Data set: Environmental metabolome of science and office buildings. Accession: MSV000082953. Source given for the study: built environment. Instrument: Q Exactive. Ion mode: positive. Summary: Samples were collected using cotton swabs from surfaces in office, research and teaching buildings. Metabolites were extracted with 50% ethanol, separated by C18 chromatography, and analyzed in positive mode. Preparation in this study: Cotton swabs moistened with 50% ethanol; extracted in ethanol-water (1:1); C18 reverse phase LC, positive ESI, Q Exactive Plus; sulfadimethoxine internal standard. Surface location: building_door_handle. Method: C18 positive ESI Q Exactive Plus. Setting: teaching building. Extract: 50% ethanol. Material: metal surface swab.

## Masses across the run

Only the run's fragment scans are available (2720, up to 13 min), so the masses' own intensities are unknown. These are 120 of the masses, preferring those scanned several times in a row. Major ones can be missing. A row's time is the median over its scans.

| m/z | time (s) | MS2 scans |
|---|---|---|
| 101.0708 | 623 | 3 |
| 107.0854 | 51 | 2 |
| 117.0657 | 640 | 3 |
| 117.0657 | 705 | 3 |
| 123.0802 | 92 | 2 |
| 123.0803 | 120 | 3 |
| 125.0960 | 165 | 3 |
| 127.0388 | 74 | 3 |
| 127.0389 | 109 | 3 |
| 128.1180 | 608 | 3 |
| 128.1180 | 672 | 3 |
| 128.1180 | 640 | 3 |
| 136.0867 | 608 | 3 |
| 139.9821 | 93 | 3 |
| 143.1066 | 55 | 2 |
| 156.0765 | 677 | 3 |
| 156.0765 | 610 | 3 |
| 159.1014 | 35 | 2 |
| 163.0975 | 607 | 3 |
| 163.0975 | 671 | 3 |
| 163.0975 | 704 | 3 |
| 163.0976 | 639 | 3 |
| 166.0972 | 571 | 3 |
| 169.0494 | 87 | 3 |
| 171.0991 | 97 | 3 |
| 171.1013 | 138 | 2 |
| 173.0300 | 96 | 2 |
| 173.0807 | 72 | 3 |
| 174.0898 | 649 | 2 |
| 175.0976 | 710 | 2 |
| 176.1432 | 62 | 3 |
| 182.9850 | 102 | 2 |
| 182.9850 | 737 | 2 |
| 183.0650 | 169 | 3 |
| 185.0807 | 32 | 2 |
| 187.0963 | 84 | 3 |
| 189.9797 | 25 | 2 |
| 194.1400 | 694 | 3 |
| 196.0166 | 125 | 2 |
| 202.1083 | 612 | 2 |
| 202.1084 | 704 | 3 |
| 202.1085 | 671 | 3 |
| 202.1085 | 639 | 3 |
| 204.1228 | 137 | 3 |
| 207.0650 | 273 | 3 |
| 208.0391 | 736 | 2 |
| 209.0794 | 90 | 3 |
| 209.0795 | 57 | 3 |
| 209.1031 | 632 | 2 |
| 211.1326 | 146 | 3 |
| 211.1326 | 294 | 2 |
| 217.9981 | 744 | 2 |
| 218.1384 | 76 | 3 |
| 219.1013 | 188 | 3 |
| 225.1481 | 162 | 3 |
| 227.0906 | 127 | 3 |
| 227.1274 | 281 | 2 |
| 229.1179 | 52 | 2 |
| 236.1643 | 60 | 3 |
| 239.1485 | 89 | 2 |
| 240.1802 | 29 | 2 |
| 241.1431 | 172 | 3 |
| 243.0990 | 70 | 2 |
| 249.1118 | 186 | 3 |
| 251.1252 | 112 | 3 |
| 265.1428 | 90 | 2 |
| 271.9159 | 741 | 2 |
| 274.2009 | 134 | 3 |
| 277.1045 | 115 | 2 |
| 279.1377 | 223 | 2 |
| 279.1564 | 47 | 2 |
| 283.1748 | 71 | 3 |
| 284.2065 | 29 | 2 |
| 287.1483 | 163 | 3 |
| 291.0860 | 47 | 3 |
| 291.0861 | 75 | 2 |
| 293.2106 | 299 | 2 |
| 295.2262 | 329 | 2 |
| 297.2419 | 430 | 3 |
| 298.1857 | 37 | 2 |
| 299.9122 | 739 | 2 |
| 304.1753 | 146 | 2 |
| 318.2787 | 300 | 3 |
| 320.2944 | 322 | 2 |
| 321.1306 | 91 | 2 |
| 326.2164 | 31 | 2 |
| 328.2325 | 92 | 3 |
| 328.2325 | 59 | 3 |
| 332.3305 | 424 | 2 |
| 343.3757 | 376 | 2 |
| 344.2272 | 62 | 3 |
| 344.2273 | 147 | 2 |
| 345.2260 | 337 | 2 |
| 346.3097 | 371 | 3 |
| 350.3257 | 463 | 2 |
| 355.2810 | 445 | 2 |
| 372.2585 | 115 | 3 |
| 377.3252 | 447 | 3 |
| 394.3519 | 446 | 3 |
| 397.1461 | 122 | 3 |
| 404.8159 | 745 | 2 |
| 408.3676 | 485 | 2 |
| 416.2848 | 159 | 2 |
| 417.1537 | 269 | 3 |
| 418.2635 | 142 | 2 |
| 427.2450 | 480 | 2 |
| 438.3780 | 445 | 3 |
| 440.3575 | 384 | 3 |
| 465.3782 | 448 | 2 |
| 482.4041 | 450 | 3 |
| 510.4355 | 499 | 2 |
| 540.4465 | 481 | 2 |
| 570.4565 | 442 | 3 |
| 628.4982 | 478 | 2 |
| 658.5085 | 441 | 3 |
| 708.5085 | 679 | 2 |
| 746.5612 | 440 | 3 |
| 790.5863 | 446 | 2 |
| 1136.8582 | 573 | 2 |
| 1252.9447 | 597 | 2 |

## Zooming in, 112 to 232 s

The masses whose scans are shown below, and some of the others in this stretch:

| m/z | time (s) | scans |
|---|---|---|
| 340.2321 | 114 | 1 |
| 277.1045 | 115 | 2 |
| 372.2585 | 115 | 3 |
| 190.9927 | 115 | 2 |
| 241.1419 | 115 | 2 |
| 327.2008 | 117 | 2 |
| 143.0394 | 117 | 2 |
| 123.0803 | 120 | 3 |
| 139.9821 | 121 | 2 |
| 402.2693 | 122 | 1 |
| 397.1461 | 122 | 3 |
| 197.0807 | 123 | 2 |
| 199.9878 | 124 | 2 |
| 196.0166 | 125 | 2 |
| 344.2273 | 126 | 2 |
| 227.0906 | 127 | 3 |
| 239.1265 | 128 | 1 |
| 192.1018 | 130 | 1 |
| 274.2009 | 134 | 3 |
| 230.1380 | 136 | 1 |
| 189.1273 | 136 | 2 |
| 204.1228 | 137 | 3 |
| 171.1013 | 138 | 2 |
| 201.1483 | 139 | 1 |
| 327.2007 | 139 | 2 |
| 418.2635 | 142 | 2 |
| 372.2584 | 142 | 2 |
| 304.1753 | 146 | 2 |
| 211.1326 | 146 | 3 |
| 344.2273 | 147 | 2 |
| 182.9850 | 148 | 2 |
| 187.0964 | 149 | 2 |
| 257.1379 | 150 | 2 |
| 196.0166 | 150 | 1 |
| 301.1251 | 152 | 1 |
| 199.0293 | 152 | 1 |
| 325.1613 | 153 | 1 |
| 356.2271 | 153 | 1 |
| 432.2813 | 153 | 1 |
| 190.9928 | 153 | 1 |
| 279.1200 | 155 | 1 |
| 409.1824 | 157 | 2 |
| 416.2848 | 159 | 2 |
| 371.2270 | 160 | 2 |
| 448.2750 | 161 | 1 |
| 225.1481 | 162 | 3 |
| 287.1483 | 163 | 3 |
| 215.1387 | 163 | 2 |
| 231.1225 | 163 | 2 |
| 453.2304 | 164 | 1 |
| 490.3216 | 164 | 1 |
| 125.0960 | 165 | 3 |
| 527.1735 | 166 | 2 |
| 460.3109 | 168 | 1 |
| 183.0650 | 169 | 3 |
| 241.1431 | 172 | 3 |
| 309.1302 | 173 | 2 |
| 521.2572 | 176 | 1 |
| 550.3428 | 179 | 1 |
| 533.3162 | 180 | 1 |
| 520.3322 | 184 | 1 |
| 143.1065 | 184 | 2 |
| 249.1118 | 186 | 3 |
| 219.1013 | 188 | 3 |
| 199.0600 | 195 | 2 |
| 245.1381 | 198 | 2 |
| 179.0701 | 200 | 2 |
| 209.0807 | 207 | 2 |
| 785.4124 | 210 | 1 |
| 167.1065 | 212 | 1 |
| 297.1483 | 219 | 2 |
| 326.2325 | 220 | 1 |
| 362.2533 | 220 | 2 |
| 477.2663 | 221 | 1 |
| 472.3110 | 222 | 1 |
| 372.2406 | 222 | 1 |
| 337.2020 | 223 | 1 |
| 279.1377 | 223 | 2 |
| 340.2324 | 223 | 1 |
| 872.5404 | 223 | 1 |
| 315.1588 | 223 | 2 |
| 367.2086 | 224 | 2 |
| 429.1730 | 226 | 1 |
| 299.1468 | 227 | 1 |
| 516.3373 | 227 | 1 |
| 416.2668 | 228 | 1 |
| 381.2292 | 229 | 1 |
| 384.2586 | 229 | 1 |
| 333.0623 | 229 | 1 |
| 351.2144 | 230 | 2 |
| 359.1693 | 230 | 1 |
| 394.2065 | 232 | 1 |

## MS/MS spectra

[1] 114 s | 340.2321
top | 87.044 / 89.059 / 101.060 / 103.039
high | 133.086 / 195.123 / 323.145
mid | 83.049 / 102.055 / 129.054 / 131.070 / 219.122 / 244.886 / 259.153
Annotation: C15H34NO7+; most likely C15H30O7 as [M+NH4]+. No structure assigned.
Peak formulas, by exact mass: 259.153: C13H23O5+ | 195.123: C8H19O5+ | 133.086: C6H13O3+ | 131.070: C6H11O3+ | 129.054: C6H9O3+ | 103.039: C4H7O3+ | 101.060: C5H9O2+ | 89.059: C4H9O2+ | 87.044: C4H7O2+ | 83.049: C5H7O+

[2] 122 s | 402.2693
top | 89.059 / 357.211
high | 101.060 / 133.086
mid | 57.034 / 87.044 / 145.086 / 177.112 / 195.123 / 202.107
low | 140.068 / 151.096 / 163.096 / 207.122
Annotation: C17H40NO9+; most likely C17H36O9 as [M+NH4]+. No structure assigned.
Peak formulas, by exact mass: 357.211: C15H33O9+ loss of C2H7N | 207.122: C9H19O5+ | 202.107: C9H16NO4+ | 195.123: C8H19O5+ | 177.112: C8H17O4+ | 163.096: C7H15O4+ | 151.096: C6H15O4+ | 145.086: C7H13O3+ | 133.086: C6H13O3+ | 101.060: C5H9O2+ | 89.059: C4H9O2+ | 87.044: C4H7O2+ | 57.034: C3H5O+

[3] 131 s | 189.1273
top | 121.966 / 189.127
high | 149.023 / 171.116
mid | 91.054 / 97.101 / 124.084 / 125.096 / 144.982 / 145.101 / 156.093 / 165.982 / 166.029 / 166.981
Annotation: Ion formula probably C13H17O+.

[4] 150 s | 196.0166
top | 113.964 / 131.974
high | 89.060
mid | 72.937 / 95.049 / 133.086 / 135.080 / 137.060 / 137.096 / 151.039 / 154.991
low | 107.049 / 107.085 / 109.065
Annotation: Likely iron adduct ion: FeC6H10N3O+.

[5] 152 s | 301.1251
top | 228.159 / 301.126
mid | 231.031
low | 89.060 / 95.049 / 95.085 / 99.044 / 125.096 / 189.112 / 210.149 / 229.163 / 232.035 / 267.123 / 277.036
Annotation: Ion formula probably C12H22NaO7+. Another ion of the same compound would help confirm this.

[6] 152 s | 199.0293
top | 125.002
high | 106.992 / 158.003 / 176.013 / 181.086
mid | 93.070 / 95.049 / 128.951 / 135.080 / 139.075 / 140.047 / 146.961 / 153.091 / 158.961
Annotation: Not annotated.

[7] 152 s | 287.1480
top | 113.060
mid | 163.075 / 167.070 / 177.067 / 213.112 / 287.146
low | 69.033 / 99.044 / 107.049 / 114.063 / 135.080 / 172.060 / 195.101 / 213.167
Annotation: Tentatively C=C(C)C(=O)OCCOCCOCCOC(=O)C(=C)C (C14H22O6, [M+H]+).
Chance of each structure for C14H22O6 [M+H]+: C=C(C)C(=O)OCCOCCOCCOC(=O)C(=C)C, p=51% | 8-[2-(2-methylprop-2-enoyloxy)ethoxy]-8-oxooctanoic acid, C=C(C)C(=O)OCCOC(=O)CCCCCCC(=O)O, p=3% | not listed, p=46%
Peak formulas, by exact mass: 287.146: C14H23O6+ (precursor) | 213.112: C11H17O4+ loss of C3H6O2 | 195.101: C11H15O3+ loss of C3H8O3 | 167.070: C9H11O3+ | 113.060: C6H9O2+ | 107.049: C7H7O+ | 99.044: C5H7O2+ | 69.033: C4H5O+

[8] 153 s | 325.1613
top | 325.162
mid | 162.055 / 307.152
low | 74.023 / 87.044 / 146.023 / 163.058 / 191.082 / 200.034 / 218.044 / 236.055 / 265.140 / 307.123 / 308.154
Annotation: Ion formula C15H26NaO6+; adduct and structure open. This scan alone may not settle the call.

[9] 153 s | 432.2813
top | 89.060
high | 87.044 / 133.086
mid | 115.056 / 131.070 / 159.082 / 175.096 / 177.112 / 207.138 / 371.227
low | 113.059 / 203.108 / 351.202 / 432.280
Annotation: Tentatively Nonaethylene glycol, OCCOCCOCCOCCOCCOCCOCCOCCOCCO (C18H38O10, [M+NH4]+). Class: Organooxygen compounds.
Chance of each structure for C18H38O10 [M+NH4]+: Nonaethylene glycol, OCCOCCOCCOCCOCCOCCOCCOCCOCCO, p=59% | CCOC(O)COCCOCCOCCOCCOCCOCCOCCO, p=4% | not listed, p=37%
Peak formulas, by exact mass: 432.280: C18H42NO10+ (precursor) | 371.227: C16H35O9+ loss of C2H7NO | 351.202: C16H31O8+ | 207.138: C13H19O2+ | 177.112: C8H17O4+ | 175.096: C8H15O4+ | 133.086: C6H13O3+ | 131.070: C6H11O3+ | 113.059: C6H9O2+ | 89.060: C4H9O2+ | 87.044: C4H7O2+

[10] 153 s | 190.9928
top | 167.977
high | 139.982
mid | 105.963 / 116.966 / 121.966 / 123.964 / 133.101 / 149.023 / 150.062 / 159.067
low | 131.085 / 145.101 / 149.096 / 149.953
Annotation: Likely inorganic or metal-containing ion. This scan alone may not settle the call.

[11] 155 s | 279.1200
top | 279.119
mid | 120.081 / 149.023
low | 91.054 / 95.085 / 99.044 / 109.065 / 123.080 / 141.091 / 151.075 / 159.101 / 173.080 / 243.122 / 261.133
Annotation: By mass alone: 159.101 C8H15O3+, 141.091 C8H13O2+, 123.080 C8H11O+, 120.081 C8H10N+, 109.065 C7H9O+, 99.044 C5H7O2+, 95.085 C7H11+, 91.054 C7H7+.

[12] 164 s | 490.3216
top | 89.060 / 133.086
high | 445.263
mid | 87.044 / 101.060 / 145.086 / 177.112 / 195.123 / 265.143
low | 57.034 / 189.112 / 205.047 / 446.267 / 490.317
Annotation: C21H48NO11+; most likely C21H44O11 as [M+NH4]+. No structure assigned.
Peak formulas, by exact mass: 490.317: C21H48NO11+ (precursor) | 445.263: C19H41O11+ loss of C2H7N | 265.143: C15H21O4+ | 195.123: C8H19O5+ | 189.112: C9H17O4+ | 177.112: C8H17O4+ | 145.086: C7H13O3+ | 133.086: C6H13O3+ | 101.060: C5H9O2+ | 89.060: C4H9O2+ | 87.044: C4H7O2+ | 57.034: C3H5O+

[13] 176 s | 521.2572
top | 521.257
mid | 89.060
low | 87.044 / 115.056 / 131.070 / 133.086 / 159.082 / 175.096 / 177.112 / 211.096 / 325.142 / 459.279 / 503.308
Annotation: By mass alone: 133.086 C6H13O3+, 131.070 C6H11O3+, 89.060 C4H9O2+, 87.044 C4H7O2+.

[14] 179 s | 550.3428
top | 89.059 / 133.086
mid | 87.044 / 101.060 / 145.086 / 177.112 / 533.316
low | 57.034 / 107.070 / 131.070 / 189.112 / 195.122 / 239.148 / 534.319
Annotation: Tentatively OCCOCCOCCOCC(COCCOCCO)(COCCOCCO)COCCOCCO or a related isomer (C23H48O13, [M+NH4]+).
Peak formulas, by exact mass: 533.316: C23H49O13+ loss of NH3 | 239.148: C10H23O6+ | 195.122: C8H19O5+ | 189.112: C9H17O4+ | 177.112: C8H17O4+ | 145.086: C7H13O3+ | 133.086: C6H13O3+ | 101.060: C5H9O2+ | 89.059: C4H9O2+ | 87.044: C4H7O2+ | 57.034: C3H5O+

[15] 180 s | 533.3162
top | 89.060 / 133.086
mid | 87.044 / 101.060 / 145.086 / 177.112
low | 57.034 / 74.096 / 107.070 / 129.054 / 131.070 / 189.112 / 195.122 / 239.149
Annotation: Appears at about the same time as scan 14, and together they fit one molecule, C23H48O13, as [M+NH4]+ there and [M+H]+ here. Tentatively OCCOCCOCCOCC(COCCOCCO)(COCCOCCO)COCCOCCO or a related isomer (C23H48O13, [M+H]+).
Peak formulas, by exact mass: 189.112: C9H17O4+ | 177.112: C8H17O4+ | 145.086: C7H13O3+ | 133.086: C6H13O3+ | 129.054: C6H9O3+ | 101.060: C5H9O2+ | 89.060: C4H9O2+ | 87.044: C4H7O2+ | 57.034: C3H5O+

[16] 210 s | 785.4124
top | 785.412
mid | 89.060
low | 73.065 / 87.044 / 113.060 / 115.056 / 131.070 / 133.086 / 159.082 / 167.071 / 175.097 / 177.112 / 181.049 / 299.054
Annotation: By mass alone: 133.086 C6H13O3+, 131.070 C6H11O3+, 89.060 C4H9O2+, 87.044 C4H7O2+.

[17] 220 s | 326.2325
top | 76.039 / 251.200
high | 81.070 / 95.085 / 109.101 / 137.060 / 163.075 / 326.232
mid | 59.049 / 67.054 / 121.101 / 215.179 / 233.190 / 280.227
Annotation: A weak lead: FA 16:2;O amide of glycine, C18H31NO4, [M+H]+.
Peak formulas, by exact mass: 326.232: C18H32NO4+ (precursor) | 280.227: C17H30NO2+ loss of CH2O2 | 251.200: C16H27O2+ loss of C2H5NO2 | 233.190: C16H25O+ loss of C2H7NO3 | 215.179: C16H23+ | 163.075: C10H11O2+ | 137.060: C8H9O2+ | 121.101: C9H13+ | 109.101: C8H13+ | 95.085: C7H11+ | 81.070: C6H9+ | 76.039: C2H6NO2+ | 67.054: C5H7+ | 59.049: C3H7O+

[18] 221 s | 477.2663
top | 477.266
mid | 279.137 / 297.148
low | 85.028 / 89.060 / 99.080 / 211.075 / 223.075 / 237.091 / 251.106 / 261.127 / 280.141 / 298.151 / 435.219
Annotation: Ion formula C21H42NaO10+; adduct and structure open. Another ion of the same compound would help confirm this.

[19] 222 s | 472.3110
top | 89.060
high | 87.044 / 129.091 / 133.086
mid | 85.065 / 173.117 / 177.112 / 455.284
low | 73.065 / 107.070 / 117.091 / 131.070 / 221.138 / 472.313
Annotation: C21H46NO10+; most likely C21H42O10 as [M+NH4]+. No structure assigned. Class: Organooxygen compounds.
Chance of each structure for C21H42O10 [M+NH4]+: C=CCOCCOCCOCCOCCOCCOCCOCCOCCOCCO, p=46% | not listed, p=54%
Peak formulas, by exact mass: 472.313: C21H46NO10+ (precursor) | 455.284: C21H43O10+ loss of NH3 | 177.112: C8H17O4+ | 173.117: C9H17O3+ | 133.086: C6H13O3+ | 131.070: C6H11O3+ | 129.091: C7H13O2+ | 117.091: C6H13O2+ | 89.060: C4H9O2+ | 87.044: C4H7O2+ | 85.065: C5H9O+ | 73.065: C4H9O+

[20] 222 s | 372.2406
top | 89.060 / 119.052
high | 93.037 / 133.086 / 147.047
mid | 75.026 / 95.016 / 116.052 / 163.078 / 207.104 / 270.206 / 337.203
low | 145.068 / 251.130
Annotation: Neutral losses: H2O + NH3 to 337.203. By mass alone: 133.086 C6H13O3+, 89.060 C4H9O2+.

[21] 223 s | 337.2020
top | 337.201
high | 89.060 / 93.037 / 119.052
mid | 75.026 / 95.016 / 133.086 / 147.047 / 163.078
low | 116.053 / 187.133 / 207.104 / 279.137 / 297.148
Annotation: By mass alone: 133.086 C6H13O3+, 89.060 C4H9O2+.

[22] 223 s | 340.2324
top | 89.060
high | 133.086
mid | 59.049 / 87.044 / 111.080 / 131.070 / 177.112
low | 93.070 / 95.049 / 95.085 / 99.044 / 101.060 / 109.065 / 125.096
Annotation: Ion formula probably C15H34NO7+.
Peak formulas, by exact mass: 177.112: C8H17O4+ | 133.086: C6H13O3+ | 131.070: C6H11O3+ | 125.096: C8H13O+ | 111.080: C7H11O+ | 109.065: C7H9O+ | 101.060: C5H9O2+ | 99.044: C5H7O2+ | 95.085: C7H11+ | 95.049: C6H7O+ | 93.070: C7H9+ | 89.060: C4H9O2+ | 87.044: C4H7O2+ | 59.049: C3H7O+

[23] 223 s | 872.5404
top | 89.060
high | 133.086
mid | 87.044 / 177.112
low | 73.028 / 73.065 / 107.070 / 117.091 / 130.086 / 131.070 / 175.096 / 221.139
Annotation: [M+NH4]+ of C38H78O20, probably OCCOCCOCCOCCOCCOCCOCCOCCOCCOCCOCCOCCOCCOCCOCCOCCOCCOCCOCCO. Class: Organooxygen compounds.
Chance of each structure for C38H78O20 [M+NH4]+: OCCOCCOCCOCCOCCOCCOCCOCCOCCOCCOCCOCCOCCOCCOCCOCCOCCOCCOCCO, p=73% | not listed, p=27%
Peak formulas, by exact mass: 177.112: C8H17O4+ from *CCOCCOCCOCCO | 175.096: C8H15O4+ | 133.086: C6H13O3+ from *CCOCCOCCO | 131.070: C6H11O3+ | 89.060: C4H9O2+ from *CCOCCO | 87.044: C4H7O2+

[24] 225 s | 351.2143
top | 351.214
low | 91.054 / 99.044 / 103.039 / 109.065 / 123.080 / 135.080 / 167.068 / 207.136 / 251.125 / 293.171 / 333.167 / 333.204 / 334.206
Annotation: C18H32NaO5+; most likely C18H32O5 as [M+Na]+. No structure assigned. This scan alone may not settle the call.
Peak formulas, by exact mass: 351.214: C18H32NaO5+ (precursor) | 333.204: C18H30NaO4+ loss of H2O | 293.171: C15H26NaO4+ loss of C3H6O | 251.125: C12H20NaO4+ | 207.136: C11H20NaO2+ | 167.068: C7H12NaO3+ | 135.080: C9H11O+ | 123.080: C8H11O+ | 109.065: C7H9O+ | 103.039: C4H7O3+ | 99.044: C5H7O2+ | 91.054: C7H7+

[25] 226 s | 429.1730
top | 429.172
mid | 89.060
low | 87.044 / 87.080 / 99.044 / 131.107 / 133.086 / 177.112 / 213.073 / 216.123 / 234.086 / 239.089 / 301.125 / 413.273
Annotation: C18H30NaO10+; most likely C18H30O10 as [M+Na]+. No structure assigned. This scan alone may not settle the call.
Peak formulas, by exact mass: 429.172: C18H30NaO10+ (precursor) | 301.125: C12H22NaO7+ | 239.089: C10H16NaO5+ | 234.086: C11H15NaO4+• | 213.073: C8H14NaO5+ | 177.112: C8H17O4+ | 133.086: C6H13O3+ | 131.107: C7H15O2+ | 99.044: C5H7O2+ | 89.060: C4H9O2+ | 87.080: C5H11O+ | 87.044: C4H7O2+

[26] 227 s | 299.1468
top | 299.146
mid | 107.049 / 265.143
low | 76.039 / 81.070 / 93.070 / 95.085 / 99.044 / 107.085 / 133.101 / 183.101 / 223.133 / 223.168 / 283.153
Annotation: A weak lead: MG 10:1;O2, C13H24O6, [M+Na]+. Another ion of the same compound would help confirm this.
Peak formulas, by exact mass: 299.146: C13H24NaO6+ (precursor) | 223.133: C13H19O3+ | 183.101: C10H15O3+ | 133.101: C10H13+ | 107.085: C8H11+ | 107.049: C7H7O+ | 99.044: C5H7O2+ | 95.085: C7H11+ | 93.070: C7H9+ | 81.070: C6H9+

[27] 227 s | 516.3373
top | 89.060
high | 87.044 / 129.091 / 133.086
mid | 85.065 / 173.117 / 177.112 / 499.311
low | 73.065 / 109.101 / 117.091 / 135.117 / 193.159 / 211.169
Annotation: Ion formula probably C23H50NO11+.
Chance of each structure for C23H46O11 [M+NH4]+: C=CCOCCOCCOCCOCCOCCOCCOCCOCCOCCOCCO, p=15% | C=C(C)OCCOCCOCCOCCOCCOCCOCCOCCOCCOCCO (in silico), p=7% | not listed, p=78%
Peak formulas, by exact mass: 499.311: C23H47O11+ loss of NH3 | 211.169: C13H23O2+ | 193.159: C13H21O+ | 177.112: C8H17O4+ | 173.117: C9H17O3+ | 135.117: C10H15+ | 133.086: C6H13O3+ | 129.091: C7H13O2+ | 117.091: C6H13O2+ | 109.101: C8H13+ | 89.060: C4H9O2+ | 87.044: C4H7O2+ | 85.065: C5H9O+ | 73.065: C4H9O+

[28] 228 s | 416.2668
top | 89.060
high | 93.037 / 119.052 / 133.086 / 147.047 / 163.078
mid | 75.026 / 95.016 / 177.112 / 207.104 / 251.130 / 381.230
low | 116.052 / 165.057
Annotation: Ion formula probably C18H42NO7S+. The call may need more than this one scan.
Chance of each structure for C18H38O7S [M+NH4]+: 2-[2-(2-dodecoxyethoxy)ethoxy]ethyl hydrogen sulfate, CCCCCCCCCCCCOCCOCCOCCOS(=O)(=O)O, p=21% | not listed, p=79%
Peak formulas, by exact mass: 381.230: C18H37O6S+ loss of H2O + NH3 | 207.104: C9H19O3S+ | 177.112: C8H17O4+ | 165.057: C6H13O3S+ | 163.078: C7H15O2S+ | 147.047: C6H11O2S+ | 133.086: C6H13O3+ | 119.052: C5H11OS+ | 95.016: C2H7O2S+ | 93.037: C3H9OS+ | 89.060: C4H9O2+ | 75.026: C3H7S+

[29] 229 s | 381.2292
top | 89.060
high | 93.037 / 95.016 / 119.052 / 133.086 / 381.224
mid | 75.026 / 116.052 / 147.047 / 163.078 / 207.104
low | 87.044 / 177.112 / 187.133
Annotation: Candidate ion formulas, none certain: C18H37O6S+, score 0.54. Top candidate: [M+H]+ of C18H36O6S. Under C18H37O6S+: fragments: 207.104 C9H19O3S+, 187.133 C10H19O3+, 177.112 C8H17O4+, 163.078 C7H15O2S+, 147.047 C6H11O2S+, 133.086 C6H13O3+, 119.052 C5H11OS+, 95.016 C2H7O2S+, 93.037 C3H9OS+, 89.060 C4H9O2+, 87.044 C4H7O2+, 75.026 C3H7S+.

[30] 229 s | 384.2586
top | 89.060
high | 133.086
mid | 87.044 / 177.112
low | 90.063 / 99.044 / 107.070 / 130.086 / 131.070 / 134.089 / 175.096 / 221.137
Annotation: C17H38NO8+; most likely C17H34O8 as [M+NH4]+. No structure assigned. Class: Organooxygen compounds.
Chance of each structure for C17H34O8 [M+NH4]+: C=C(C)OCCOCCOCCOCCOCCOCCOCCO, p=20% | CC1(C)OCCOCCOCCOCCOCCOCCOCCO1 (in silico), p=15% | not listed, p=65%
Peak formulas, by exact mass: 177.112: C8H17O4+ | 133.086: C6H13O3+ | 131.070: C6H11O3+ | 89.060: C4H9O2+ | 87.044: C4H7O2+

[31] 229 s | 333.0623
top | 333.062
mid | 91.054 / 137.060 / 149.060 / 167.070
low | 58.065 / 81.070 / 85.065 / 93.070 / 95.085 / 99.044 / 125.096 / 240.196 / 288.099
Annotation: [M+Na]+ of C12H14N4O4S, probably Sulfadimethoxine, COc1cc(NS(=O)(=O)c2ccc(N)cc2)nc(OC)n1. Class: Benzene and substituted derivatives. Another ion of the same compound would help confirm this.
Peak formulas, by exact mass: 333.062: C12H14N4NaO4S+ (precursor) | 167.070: C9H11O3+ | 149.060: C9H9O2+ | 137.060: C8H9O2+ | 125.096: C8H13O+ | 99.044: C5H7O2+ | 95.085: C7H11+ | 93.070: C7H9+ | 91.054: C7H7+ | 85.065: C5H9O+ | 81.070: C6H9+ | 58.065: C3H8N+

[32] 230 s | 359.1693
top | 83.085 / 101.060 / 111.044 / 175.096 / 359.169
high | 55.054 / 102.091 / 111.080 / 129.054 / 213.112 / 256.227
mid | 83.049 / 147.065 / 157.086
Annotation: Ion formula probably C17H27O8+.
Peak formulas, by exact mass: 359.169: C17H27O8+ (precursor) | 213.112: C11H17O4+ | 175.096: C8H15O4+ | 157.086: C8H13O3+ | 147.065: C6H11O4+ | 129.054: C6H9O3+ | 111.080: C7H11O+ | 111.044: C6H7O2+ | 101.060: C5H9O2+ | 83.085: C6H11+ | 83.049: C5H7O+ | 55.054: C4H7+

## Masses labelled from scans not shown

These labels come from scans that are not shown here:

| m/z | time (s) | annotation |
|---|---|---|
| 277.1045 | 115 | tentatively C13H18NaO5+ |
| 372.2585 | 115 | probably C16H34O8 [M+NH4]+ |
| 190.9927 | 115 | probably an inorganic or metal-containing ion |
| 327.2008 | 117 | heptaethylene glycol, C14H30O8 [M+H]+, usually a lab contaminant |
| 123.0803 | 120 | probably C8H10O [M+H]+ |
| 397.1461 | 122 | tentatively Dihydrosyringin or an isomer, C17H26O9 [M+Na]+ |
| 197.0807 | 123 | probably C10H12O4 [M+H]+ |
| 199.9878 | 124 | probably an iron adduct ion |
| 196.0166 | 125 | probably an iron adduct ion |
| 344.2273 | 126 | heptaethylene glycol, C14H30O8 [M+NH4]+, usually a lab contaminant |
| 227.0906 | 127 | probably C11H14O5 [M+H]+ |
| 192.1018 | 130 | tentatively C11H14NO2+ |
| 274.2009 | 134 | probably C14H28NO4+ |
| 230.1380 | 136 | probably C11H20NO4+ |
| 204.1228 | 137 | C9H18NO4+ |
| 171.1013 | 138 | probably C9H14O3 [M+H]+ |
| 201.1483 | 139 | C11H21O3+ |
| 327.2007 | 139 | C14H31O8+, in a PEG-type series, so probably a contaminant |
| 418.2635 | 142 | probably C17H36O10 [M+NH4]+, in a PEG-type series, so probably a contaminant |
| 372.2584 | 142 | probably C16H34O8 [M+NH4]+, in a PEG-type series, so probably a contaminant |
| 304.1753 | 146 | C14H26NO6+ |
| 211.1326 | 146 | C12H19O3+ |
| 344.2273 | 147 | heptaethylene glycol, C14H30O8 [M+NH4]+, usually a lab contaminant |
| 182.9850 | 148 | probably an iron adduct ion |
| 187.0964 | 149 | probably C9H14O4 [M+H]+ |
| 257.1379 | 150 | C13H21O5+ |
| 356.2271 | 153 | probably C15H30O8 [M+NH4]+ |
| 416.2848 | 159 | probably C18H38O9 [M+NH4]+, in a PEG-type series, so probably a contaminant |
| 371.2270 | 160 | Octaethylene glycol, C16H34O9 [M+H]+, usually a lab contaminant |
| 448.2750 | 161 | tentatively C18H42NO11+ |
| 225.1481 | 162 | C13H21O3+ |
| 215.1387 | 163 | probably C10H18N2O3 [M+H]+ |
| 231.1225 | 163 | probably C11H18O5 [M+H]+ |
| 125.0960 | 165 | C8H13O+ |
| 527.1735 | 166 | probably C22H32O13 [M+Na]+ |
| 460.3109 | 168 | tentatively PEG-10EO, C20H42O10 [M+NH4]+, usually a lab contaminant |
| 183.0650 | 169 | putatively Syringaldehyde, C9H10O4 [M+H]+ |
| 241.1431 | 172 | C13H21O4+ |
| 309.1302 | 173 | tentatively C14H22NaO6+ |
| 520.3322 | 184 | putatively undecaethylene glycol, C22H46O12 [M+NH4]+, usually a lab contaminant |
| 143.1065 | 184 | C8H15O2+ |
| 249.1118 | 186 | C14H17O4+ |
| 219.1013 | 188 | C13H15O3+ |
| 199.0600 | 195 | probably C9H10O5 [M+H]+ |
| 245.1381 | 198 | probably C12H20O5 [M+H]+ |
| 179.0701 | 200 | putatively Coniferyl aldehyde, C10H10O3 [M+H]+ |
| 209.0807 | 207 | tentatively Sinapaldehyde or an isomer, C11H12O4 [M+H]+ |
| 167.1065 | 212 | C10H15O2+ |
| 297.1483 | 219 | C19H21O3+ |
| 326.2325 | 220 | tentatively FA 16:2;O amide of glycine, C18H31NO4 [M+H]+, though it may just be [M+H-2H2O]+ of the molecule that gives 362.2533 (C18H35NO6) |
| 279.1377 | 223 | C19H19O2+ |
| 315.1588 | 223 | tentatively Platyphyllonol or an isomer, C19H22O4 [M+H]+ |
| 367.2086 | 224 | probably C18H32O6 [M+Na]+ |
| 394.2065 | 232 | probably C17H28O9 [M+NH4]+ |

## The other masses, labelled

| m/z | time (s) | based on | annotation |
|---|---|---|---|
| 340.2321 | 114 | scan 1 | probably C15H30O7 [M+NH4]+ |
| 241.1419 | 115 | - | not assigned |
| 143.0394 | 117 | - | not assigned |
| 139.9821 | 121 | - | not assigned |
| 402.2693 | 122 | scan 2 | probably C17H36O9 [M+NH4]+ |
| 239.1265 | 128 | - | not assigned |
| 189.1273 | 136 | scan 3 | tentatively C13H17O+ |
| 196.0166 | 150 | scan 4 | probably an iron adduct ion |
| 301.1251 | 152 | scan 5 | tentatively C12H22NaO7+ |
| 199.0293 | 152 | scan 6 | not assigned |
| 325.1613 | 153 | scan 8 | probably C15H26NaO6+ |
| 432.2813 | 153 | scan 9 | tentatively Nonaethylene glycol, C18H38O10 [M+NH4]+, usually a lab contaminant |
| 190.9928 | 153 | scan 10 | probably an inorganic or metal-containing ion |
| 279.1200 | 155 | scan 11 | not assigned |
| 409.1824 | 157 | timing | probably [M+K]+ of the molecule that gives 371.2270 (Octaethylene glycol), usually a lab contaminant |
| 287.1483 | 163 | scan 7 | tentatively C=C(C)C(=O)OCCOCCOCCOC(=O)C(=C)C, C14H22O6 [M+H]+, usually a lab contaminant |
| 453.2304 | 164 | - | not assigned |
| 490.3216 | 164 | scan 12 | probably C21H44O11 [M+NH4]+ |
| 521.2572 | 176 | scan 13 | not assigned |
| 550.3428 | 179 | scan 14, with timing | probably [M+NH4]+ of the molecule that gives 533.3162 (tentatively OCCOCCOCCOCC(COCCOCCO)(COCCOCCO)COCCOCCO or an isomer), usually a lab contaminant |
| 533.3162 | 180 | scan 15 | tentatively OCCOCCOCCOCC(COCCOCCO)(COCCOCCO)COCCOCCO or an isomer, C23H48O13 [M+H]+, usually a lab contaminant |
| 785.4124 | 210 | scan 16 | not assigned |
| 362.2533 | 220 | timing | probably [M+NH4]+ of the molecule that gives 367.2086 (C18H32O6) |
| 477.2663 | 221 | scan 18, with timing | probably [M+Na]+ of the molecule that gives 472.3110 (C21H42O10), in a PEG-type series, so probably a contaminant |
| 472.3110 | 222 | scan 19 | probably C21H42O10 [M+NH4]+, in a PEG-type series, so probably a contaminant |
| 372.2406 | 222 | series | probably a PEG-type polymer or detergent, one of a series with steps of C2H4O |
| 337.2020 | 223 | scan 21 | not assigned |
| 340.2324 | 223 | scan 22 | tentatively C15H34NO7+, in a PEG-type series, so probably a contaminant |
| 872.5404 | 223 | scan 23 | likely OCCOCCOCCOCCOCCOCCOCCOCCOCCOCCOCCOCCOCCOCCOCCOCCOCCOCCOCCO, C38H78O20 [M+NH4]+, usually a lab contaminant |
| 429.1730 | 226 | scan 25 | probably C18H30O10 [M+Na]+ |
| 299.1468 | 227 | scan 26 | tentatively MG 10:1;O2, C13H24O6 [M+Na]+ |
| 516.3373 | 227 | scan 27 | tentatively C23H50NO11+, in a PEG-type series, so probably a contaminant |
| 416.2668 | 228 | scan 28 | tentatively C18H42NO7S+, in a PEG-type series, so probably a contaminant |
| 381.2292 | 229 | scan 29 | not assigned |
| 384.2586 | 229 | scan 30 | probably C17H34O8 [M+NH4]+, in a PEG-type series, so probably a contaminant |
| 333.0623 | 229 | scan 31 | likely Sulfadimethoxine, C12H14N4O4S [M+Na]+, often an added standard |
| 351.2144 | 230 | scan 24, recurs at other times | probably C18H32O5 [M+Na]+ (perhaps background, or a peak's tail) |
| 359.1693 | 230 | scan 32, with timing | probably [M+H-H2O]+ of the molecule that gives 394.2065 (C17H28O9) |

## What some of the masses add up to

- At 160 s, 2 masses probably come from one molecule, Octaethylene glycol (C16H34O9), usually a lab contaminant: 371.2270 [M+H]+ and 409.1824 [M+K]+.
- At 180 s, 2 masses probably come from one molecule, tentatively OCCOCCOCCOCC(COCCOCCO)(COCCOCCO)COCCOCCO or an isomer (C23H48O13), usually a lab contaminant: 533.3162 [M+H]+ and 550.3428 [M+NH4]+.
- At 222 s, 2 masses probably come from one molecule, C21H42O10, in a PEG-type series, so probably a contaminant: 472.3110 [M+NH4]+ and 477.2663 [M+Na]+.
- At 224 s, 2 masses probably come from one molecule, C18H32O6: 367.2086 [M+Na]+ and 362.2533 [M+NH4]+.
- At 232 s, 2 masses probably come from one molecule, C17H28O9: 394.2065 [M+NH4]+ and 359.1693 [M+H-H2O]+.